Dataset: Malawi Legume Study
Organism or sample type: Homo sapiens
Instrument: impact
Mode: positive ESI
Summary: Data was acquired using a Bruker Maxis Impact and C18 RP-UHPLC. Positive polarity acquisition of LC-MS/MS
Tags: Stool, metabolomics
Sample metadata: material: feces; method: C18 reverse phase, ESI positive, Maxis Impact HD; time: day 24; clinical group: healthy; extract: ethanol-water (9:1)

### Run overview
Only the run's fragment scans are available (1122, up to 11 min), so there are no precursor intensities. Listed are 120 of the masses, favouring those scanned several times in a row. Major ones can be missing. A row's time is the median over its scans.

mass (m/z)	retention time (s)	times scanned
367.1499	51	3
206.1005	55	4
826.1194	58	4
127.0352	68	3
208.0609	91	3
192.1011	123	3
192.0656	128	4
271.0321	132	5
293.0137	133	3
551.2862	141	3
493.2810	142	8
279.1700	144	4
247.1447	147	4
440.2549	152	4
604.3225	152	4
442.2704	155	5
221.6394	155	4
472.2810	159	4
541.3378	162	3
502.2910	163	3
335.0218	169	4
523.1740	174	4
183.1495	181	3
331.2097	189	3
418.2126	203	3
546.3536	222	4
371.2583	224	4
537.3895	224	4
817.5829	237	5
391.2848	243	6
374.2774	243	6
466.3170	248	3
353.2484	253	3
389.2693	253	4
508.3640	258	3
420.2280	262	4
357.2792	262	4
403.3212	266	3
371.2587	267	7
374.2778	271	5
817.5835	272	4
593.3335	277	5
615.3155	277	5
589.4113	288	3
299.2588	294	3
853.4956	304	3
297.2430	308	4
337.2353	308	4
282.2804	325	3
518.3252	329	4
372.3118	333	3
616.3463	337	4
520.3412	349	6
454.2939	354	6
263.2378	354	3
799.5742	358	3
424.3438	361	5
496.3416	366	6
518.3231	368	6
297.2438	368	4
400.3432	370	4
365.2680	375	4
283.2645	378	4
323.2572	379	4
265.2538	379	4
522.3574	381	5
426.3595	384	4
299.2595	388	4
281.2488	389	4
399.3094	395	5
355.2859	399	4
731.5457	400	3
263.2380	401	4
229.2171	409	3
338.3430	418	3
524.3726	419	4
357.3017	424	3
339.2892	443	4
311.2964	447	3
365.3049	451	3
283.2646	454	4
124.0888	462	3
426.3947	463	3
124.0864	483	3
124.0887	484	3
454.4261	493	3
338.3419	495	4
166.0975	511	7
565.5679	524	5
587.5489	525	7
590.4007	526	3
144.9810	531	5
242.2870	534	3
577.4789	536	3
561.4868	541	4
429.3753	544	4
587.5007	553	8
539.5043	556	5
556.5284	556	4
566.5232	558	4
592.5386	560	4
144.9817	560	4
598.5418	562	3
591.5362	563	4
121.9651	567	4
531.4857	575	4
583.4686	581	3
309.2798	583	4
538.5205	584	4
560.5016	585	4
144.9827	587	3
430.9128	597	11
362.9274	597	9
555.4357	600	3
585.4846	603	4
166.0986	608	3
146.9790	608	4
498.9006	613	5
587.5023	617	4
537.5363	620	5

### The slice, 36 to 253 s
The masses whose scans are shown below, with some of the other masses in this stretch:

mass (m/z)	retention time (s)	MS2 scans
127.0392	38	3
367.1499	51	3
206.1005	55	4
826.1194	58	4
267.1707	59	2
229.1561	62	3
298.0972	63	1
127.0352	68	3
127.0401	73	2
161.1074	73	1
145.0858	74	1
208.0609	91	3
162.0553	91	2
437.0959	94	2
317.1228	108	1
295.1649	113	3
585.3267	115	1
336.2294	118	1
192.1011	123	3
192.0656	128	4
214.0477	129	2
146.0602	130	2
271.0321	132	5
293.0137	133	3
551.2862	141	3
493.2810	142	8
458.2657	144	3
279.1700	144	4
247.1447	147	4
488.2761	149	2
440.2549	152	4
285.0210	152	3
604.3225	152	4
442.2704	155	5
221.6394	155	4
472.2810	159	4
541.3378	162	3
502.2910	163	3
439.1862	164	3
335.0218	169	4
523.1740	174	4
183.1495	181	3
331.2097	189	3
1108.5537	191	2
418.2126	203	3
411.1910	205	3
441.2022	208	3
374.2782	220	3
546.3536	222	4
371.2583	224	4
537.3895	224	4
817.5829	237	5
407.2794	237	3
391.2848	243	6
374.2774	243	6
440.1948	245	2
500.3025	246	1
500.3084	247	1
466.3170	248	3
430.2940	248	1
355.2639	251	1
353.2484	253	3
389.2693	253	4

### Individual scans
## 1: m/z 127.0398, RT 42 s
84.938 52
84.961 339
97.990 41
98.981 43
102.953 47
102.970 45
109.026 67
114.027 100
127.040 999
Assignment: Reads as inorganic or metal-containing ion.

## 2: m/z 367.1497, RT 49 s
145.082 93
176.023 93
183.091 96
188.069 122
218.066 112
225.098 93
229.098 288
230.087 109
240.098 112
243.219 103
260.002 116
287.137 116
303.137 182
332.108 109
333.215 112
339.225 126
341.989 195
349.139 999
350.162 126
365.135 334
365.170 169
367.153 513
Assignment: Tentatively 1-beta-D-Glucopyranosyl-L-tryptophan, NC(Cc1cn(C2OC(CO)C(O)C(O)C2O)c2ccccc12)C(=O)O or a related isomer (C17H22N2O7, [M+H]+). This scan alone may not settle the call.
Fragment ions:
367.153: C17H23N2O7+ precursor
349.139: C17H21N2O6+ (loss of H2O)
229.098: C13H13N2O2+
225.098: C8H17O7+
218.066: C8H12NO6+
188.069: C11H10NO2+
183.091: C12H11N2+
Structure candidates for C17H22N2O7 [M+H]+, most likely first:
1-beta-D-Glucopyranosyl-L-tryptophan, NC(Cc1cn(C2OC(CO)C(O)C(O)C2O)c2ccccc12)C(=O)O 32%
Tryptophan 2-C-mannoside, NC(Cc1c(C2OC(CO)C(O)C(O)C2O)[nH]c2ccccc12)C(=O)O 6%
NC(Cc1c[nH]c2ccccc12)C(=O)OC1C(O)OC(CO)C(O)C1O 5%
NC(Cc1c[nH]c2ccccc12)C(=O)OC(C=O)C(O)C(O)C(O)CO 3%
something else 54%

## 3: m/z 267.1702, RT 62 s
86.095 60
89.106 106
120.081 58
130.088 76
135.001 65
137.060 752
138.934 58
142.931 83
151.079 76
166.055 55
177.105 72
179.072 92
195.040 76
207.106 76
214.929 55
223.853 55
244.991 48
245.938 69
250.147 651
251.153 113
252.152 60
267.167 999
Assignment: Fragments with one fitting formula: 120.081 C8H10N+, 89.106 C4H13N2+. Formula: undetermined. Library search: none.

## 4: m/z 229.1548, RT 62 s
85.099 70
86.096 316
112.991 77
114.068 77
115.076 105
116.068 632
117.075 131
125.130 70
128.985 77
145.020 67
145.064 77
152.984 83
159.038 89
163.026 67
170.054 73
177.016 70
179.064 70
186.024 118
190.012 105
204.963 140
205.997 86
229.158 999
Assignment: Fragments with one fitting formula: 115.076 C6H11O2+, 86.096 C5H12N+. Possible markers: 86.096 (leucine or isoleucine immonium). Formula: undetermined. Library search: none.

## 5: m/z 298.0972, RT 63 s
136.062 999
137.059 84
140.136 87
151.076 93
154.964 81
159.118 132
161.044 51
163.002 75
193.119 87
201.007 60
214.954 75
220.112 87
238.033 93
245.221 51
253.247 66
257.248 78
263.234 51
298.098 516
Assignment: Tentatively 5'-methylthioadenosine, CSCC1OC(n2cnc3c(N)ncnc32)C(O)C1O or a related isomer (C11H15N5O3S, [M+H]+). This scan alone may not settle the call.
Fragment ions:
298.098: C11H16N5O3S+ precursor
201.007: C5H5N4O3S+ (loss of C6H11N)
136.062: C5H6N5+
Structure candidates for C11H15N5O3S [M+H]+, most likely first:
5'-methylthioadenosine, CSCC1OC(n2cnc3c(N)ncnc32)C(O)C1O 21%
something else 79%

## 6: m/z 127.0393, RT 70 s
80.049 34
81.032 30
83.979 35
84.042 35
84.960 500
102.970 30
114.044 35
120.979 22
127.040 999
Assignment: Reads as inorganic or metal-containing ion.

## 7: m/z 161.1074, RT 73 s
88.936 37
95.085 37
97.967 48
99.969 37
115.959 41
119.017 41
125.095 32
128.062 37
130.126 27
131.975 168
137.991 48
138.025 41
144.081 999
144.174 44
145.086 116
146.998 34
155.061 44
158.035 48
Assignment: C10H13N2+; most likely C10H12N2 as [M+H]+. No structure assigned. Likely class: Indoles and derivatives. This scan alone may not settle the call.
Fragment ions:
144.081: C10H10N+ (loss of NH3)
Structure candidates for C10H12N2 [M+H]+, most likely first:
Tryptamine, NCCc1c[nH]c2ccccc12 34%
1-(1H-indol-3-yl)ethanamine, CC(N)c1c[nH]c2ccccc12 3%
something else 63%

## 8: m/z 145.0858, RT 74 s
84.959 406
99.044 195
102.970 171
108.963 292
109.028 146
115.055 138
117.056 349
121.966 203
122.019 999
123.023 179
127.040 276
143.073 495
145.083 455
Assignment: C7H13O3+; most likely C7H12O3 as [M+H]+. No structure assigned.

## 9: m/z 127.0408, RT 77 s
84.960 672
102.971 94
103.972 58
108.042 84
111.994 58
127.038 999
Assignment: Reads as inorganic or metal-containing ion. This scan alone may not settle the call.

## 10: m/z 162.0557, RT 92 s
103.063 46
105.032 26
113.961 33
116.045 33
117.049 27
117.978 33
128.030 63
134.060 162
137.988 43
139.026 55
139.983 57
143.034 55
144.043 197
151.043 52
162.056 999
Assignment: Ion formula C9H8NO2+; adduct and structure open. May be an in-source fragment.

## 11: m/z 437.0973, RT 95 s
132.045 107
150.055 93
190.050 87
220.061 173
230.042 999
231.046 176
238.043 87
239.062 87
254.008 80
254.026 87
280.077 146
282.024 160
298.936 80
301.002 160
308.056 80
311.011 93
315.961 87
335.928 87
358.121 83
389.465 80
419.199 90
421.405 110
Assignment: Tentative composition C20H18N2NaO8+. This scan alone may not settle the call.
Fragment ions:
308.056: C17H10NO5+
254.026: C8H9NNaO7+
230.042: C10H9NNaO4+
220.061: C11H10NO4+
190.050: C10H8NO3+
150.055: C8H8NO2+
132.045: C8H6NO+

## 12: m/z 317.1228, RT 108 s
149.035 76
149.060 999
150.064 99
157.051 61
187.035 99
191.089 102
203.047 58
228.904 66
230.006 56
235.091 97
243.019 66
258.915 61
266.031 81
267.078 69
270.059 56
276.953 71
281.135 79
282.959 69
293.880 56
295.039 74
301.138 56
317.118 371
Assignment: Tentative composition C12H22NaO8+. This spectrum alone may not be enough to confirm it.
Fragment ions:
317.118: C12H22NaO8+ precursor
157.051: C7H9O4+
149.060: C9H9O2+

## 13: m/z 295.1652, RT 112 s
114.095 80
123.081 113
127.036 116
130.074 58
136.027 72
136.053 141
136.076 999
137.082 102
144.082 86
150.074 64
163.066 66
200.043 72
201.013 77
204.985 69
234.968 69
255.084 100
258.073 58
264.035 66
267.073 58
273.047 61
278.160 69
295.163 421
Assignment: Tentatively H-Tyr-Leu-OH, CC(C)CC(NC(=O)C(N)Cc1ccc(O)cc1)C(=O)O or a related isomer (C15H22N2O4, [M+H]+). Likely class: Carboxylic acids and derivatives.
Fragment ions:
295.163: C15H23N2O4+ precursor
136.076: C8H10NO+
123.081: C8H11O+

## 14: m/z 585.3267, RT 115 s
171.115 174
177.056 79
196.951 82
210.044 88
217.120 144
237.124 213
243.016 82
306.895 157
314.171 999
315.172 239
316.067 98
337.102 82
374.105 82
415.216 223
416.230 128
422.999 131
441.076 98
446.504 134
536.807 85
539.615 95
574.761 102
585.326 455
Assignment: C26H45N6O9+; most likely C26H44N6O9 as [M+H]+. No structure assigned. Likely class: Polypeptides. This scan alone may not settle the call.
Fragment ions:
585.326: C26H45N6O9+ precursor
416.230: C20H34NO8+
314.171: C14H24N3O5+
237.124: C12H17N2O3+
217.120: C10H13N6+
177.056: C10H9O3+
Structure candidates for C26H44N6O9 [M+H]+, most likely first:
CC(N)C(=O)NC(C(=O)NC(C(=O)N1CCCC1C(=O)N1CCCC1C(=O)NC(C(=O)O)C(C)O)C(C)O)C(C)C (in silico) 12%
something else 88%

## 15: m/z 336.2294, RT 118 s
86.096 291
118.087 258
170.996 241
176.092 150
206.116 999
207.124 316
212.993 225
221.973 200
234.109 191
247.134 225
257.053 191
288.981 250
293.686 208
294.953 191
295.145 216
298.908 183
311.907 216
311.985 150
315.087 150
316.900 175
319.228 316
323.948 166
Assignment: Tentative composition C18H30N3O3+. This scan alone may not settle the call. Some main peaks are unassigned, so the spectrum may be mixed.

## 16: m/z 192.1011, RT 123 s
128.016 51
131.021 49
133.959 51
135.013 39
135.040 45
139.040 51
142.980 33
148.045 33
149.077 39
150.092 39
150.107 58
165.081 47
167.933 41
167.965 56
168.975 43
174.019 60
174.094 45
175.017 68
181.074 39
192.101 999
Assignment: Tentative composition C11H14NO2+. This scan alone may not settle the call.

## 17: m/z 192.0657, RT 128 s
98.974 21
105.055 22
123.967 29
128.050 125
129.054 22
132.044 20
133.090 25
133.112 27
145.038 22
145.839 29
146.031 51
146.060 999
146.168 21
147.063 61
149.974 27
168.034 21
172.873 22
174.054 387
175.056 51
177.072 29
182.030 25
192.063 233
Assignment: [M+H]+ of C10H9NO3; best candidate, uncertain: (2-oxo-2,3-dihydro-1H-indol-3-yl)acetic acid, O=C(O)CC1C(O)=Nc2ccccc21. This scan alone may not settle the call.
Fragment ions:
192.063: C10H10NO3+ precursor
174.054: C10H8NO2+ (loss of H2O)
146.060: C9H8NO+ (loss of CH2O2)
128.050: C9H6N+ (loss of CH2O2 + H2O)
Structure candidates for C10H9NO3 [M+H]+, most likely first:
(2-oxo-2,3-dihydro-1H-indol-3-yl)acetic acid, O=C(O)CC1C(O)=Nc2ccccc21 57%
5-hydroxyindole-3-acetic acid, O=C(O)Cc1c[nH]c2ccc(O)cc12 4%
something else 39%

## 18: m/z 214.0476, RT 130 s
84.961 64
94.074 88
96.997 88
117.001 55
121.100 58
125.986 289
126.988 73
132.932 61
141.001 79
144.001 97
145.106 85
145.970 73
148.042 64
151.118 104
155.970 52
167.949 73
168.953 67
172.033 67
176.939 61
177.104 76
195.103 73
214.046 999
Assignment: Comes out with scan 17, and together they fit one molecule, C10H9NO3, as [M+H]+ there and [M+Na]+ here. So this ion is probably C10H9NNaO3+.

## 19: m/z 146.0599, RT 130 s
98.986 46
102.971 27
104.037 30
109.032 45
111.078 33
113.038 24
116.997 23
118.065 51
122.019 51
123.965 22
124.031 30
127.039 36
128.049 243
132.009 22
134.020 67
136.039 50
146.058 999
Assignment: Precursor loses H2O to 128.049, CO to 118.065. Formula candidates: C9H8NO+, score 0.81. If right, neutral C9H7NO, [M+H]+. Under C9H8NO+: fragment formulas: 128.049 C9H6N+, 118.065 C8H8N+. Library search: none.

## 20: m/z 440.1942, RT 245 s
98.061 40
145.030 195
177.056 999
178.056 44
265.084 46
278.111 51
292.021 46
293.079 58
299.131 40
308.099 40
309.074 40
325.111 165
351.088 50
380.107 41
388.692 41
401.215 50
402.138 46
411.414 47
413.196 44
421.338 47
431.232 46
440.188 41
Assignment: Tentative composition C21H30NO9+. This scan alone may not settle the call.
Fragment ions:
440.188: C21H30NO9+ precursor
293.079: C18H13O4+
177.056: C10H9O3+

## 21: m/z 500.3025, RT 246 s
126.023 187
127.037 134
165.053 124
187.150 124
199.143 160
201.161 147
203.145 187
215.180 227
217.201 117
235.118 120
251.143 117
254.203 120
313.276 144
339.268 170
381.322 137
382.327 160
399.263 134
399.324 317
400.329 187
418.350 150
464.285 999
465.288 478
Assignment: Tentatively Taurodeoxycholic acid, CC(CCC(=O)NCCS(=O)(=O)O)C1CCC2C3CCC4CC(O)CCC4(C)C3CC(O)C12C or a related isomer (C26H45NO6S, [M+H]+). Likely class: Steroids and steroid derivatives.
Fragment ions:
464.285: C26H42NO4S+ (loss of 2 H2O)
381.322: C24H45OS+
339.268: C24H35O+
251.143: C18H19O+
235.118: C10H19O6+
215.180: C16H23+
203.145: C11H23OS+
187.150: C14H19+
165.053: C9H9O3+
126.023: C2H8NO3S+
Structure candidates for C26H45NO6S [M+H]+, most likely first:
Taurodeoxycholic acid, CC(CCC(=O)NCCS(=O)(=O)O)C1CCC2C3CCC4CC(O)CCC4(C)C3CC(O)C12C 26%
CC(CCC(=O)NCCS(=O)(=O)O)C1CCC2C1C(C)CC1C2C(O)CC2CC(O)CCC21C 4%
something else 70%

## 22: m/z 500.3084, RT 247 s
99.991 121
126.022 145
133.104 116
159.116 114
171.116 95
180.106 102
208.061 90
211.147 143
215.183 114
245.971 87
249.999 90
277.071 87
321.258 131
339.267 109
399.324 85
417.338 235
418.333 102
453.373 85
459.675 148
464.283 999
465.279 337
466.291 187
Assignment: Tentative composition C26H46NO6S+. Likely class: Steroids and steroid derivatives.
Fragment ions:
464.283: C26H42NO4S+ (loss of 2 H2O)
418.333: C26H44NO3+ (loss of H2O3S)
339.267: C24H35O+
321.258: C24H33+
215.183: C13H27S+
211.147: C16H19+
208.061: C10H10NO4+
180.106: C7H18NO2S+
171.116: C13H15+
133.104: C7H17S+
126.022: C2H8NO3S+
Structure candidates for C26H45NO6S [M+H]+, most likely first:
Taurodeoxycholic acid, CC(CCC(=O)NCCS(=O)(=O)O)C1CCC2C3CCC4CC(O)CCC4(C)C3CC(O)C12C 17%
CC(CCC(=O)NCCS(=O)(=O)O)C1CCC2C1C(C)CC1C2C(O)CC2CC(O)CCC21C 6%
CC(CCC(=O)NCCS(=O)(=O)O)C1CCC2C3C(O)CC4C(O)CCCC4(C)C3CCC12C 3%
something else 74%

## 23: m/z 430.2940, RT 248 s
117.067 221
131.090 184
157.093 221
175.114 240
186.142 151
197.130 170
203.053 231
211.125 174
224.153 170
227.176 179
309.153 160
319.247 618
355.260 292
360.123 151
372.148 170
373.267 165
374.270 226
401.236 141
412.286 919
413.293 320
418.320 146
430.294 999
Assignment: Ion formula C26H40NO4+; adduct and structure open. This scan alone may not settle the call. Some main peaks are unassigned, so the spectrum may be mixed.

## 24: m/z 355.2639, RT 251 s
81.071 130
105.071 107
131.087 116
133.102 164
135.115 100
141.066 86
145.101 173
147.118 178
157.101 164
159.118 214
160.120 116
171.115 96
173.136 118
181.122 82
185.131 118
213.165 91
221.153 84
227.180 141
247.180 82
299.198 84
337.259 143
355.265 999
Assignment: Tentative composition C24H35O2+. May be an in-source fragment.

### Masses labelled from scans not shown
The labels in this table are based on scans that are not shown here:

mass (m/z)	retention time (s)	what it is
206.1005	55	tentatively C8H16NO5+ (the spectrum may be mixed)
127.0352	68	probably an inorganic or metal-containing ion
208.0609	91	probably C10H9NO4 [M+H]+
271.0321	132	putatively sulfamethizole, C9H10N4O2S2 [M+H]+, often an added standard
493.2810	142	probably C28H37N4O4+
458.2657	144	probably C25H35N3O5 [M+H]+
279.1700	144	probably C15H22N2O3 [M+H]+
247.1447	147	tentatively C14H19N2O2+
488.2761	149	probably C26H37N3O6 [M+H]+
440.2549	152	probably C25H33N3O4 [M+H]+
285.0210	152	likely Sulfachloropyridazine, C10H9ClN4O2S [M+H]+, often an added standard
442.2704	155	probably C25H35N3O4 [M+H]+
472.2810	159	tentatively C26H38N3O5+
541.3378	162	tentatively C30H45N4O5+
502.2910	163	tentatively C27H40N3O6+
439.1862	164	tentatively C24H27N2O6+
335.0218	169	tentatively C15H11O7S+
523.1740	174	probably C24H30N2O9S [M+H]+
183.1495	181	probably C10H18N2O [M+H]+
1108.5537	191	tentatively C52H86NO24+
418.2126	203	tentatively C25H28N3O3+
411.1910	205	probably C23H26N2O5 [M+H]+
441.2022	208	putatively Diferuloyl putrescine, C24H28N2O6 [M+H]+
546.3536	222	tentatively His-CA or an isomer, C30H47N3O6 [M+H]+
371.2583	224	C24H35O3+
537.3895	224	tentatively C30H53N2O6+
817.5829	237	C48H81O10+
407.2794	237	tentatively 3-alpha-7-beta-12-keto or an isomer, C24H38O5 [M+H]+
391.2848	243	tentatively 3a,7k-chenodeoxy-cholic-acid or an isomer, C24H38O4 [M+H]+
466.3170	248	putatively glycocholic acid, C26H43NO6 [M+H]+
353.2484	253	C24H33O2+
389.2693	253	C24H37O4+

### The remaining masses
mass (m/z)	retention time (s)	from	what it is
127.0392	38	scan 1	probably an inorganic or metal-containing ion
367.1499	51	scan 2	tentatively 1-beta-D-Glucopyranosyl-L-tryptophan or an isomer, C17H22N2O7 [M+H]+
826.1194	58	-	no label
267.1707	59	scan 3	no label
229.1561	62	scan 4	no label
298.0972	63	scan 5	tentatively 5'-methylthioadenosine or an isomer, C11H15N5O3S [M+H]+
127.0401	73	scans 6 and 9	probably an inorganic or metal-containing ion
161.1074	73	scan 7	probably C10H12N2 [M+H]+
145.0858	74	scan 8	probably C7H12O3 [M+H]+
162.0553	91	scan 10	probably C9H8NO2+
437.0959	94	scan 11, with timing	probably [2M+Na]+ of the molecule that gives 208.0609 (C10H9NO4)
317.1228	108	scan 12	tentatively C12H22NaO8+
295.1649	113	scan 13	tentatively H-Tyr-Leu-OH or an isomer, C15H22N2O4 [M+H]+
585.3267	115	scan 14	probably C26H44N6O9 [M+H]+
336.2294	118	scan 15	tentatively C18H30N3O3+ (the spectrum may be mixed)
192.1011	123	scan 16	tentatively C11H14NO2+
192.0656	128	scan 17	tentatively (2-oxo-2,3-dihydro-1H-indol-3-yl)acetic acid, C10H9NO3 [M+H]+
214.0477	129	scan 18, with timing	probably [M+Na]+ of the molecule that gives 192.0656 (tentatively (2-oxo-2,3-dihydro-1H-indol-3-yl)acetic acid)
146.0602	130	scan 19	no label
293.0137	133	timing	probably [M+Na]+ of the molecule that gives 271.0321 (putatively sulfamethizole), often an added standard
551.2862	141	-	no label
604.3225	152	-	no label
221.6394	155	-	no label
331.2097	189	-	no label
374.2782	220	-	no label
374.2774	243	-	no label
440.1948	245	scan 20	tentatively C21H30NO9+
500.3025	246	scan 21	tentatively Taurodeoxycholic acid or an isomer, C26H45NO6S [M+H]+
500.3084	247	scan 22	tentatively C26H46NO6S+
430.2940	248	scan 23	probably C26H40NO4+ (the spectrum may be mixed)
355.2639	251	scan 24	tentatively C24H35O2+

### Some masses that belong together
- At 91 s, 2 masses probably come from one molecule, C10H9NO4: 208.0609 [M+H]+ and 437.0959 [2M+Na]+.
- At 128 s, 2 masses probably come from one molecule, tentatively (2-oxo-2,3-dihydro-1H-indol-3-yl)acetic acid (C10H9NO3): 192.0656 [M+H]+ and 214.0477 [M+Na]+.
- At 132 s, 2 masses probably come from one molecule, putatively sulfamethizole (C9H10N4O2S2), often an added standard: 271.0321 [M+H]+ and 293.0137 [M+Na]+.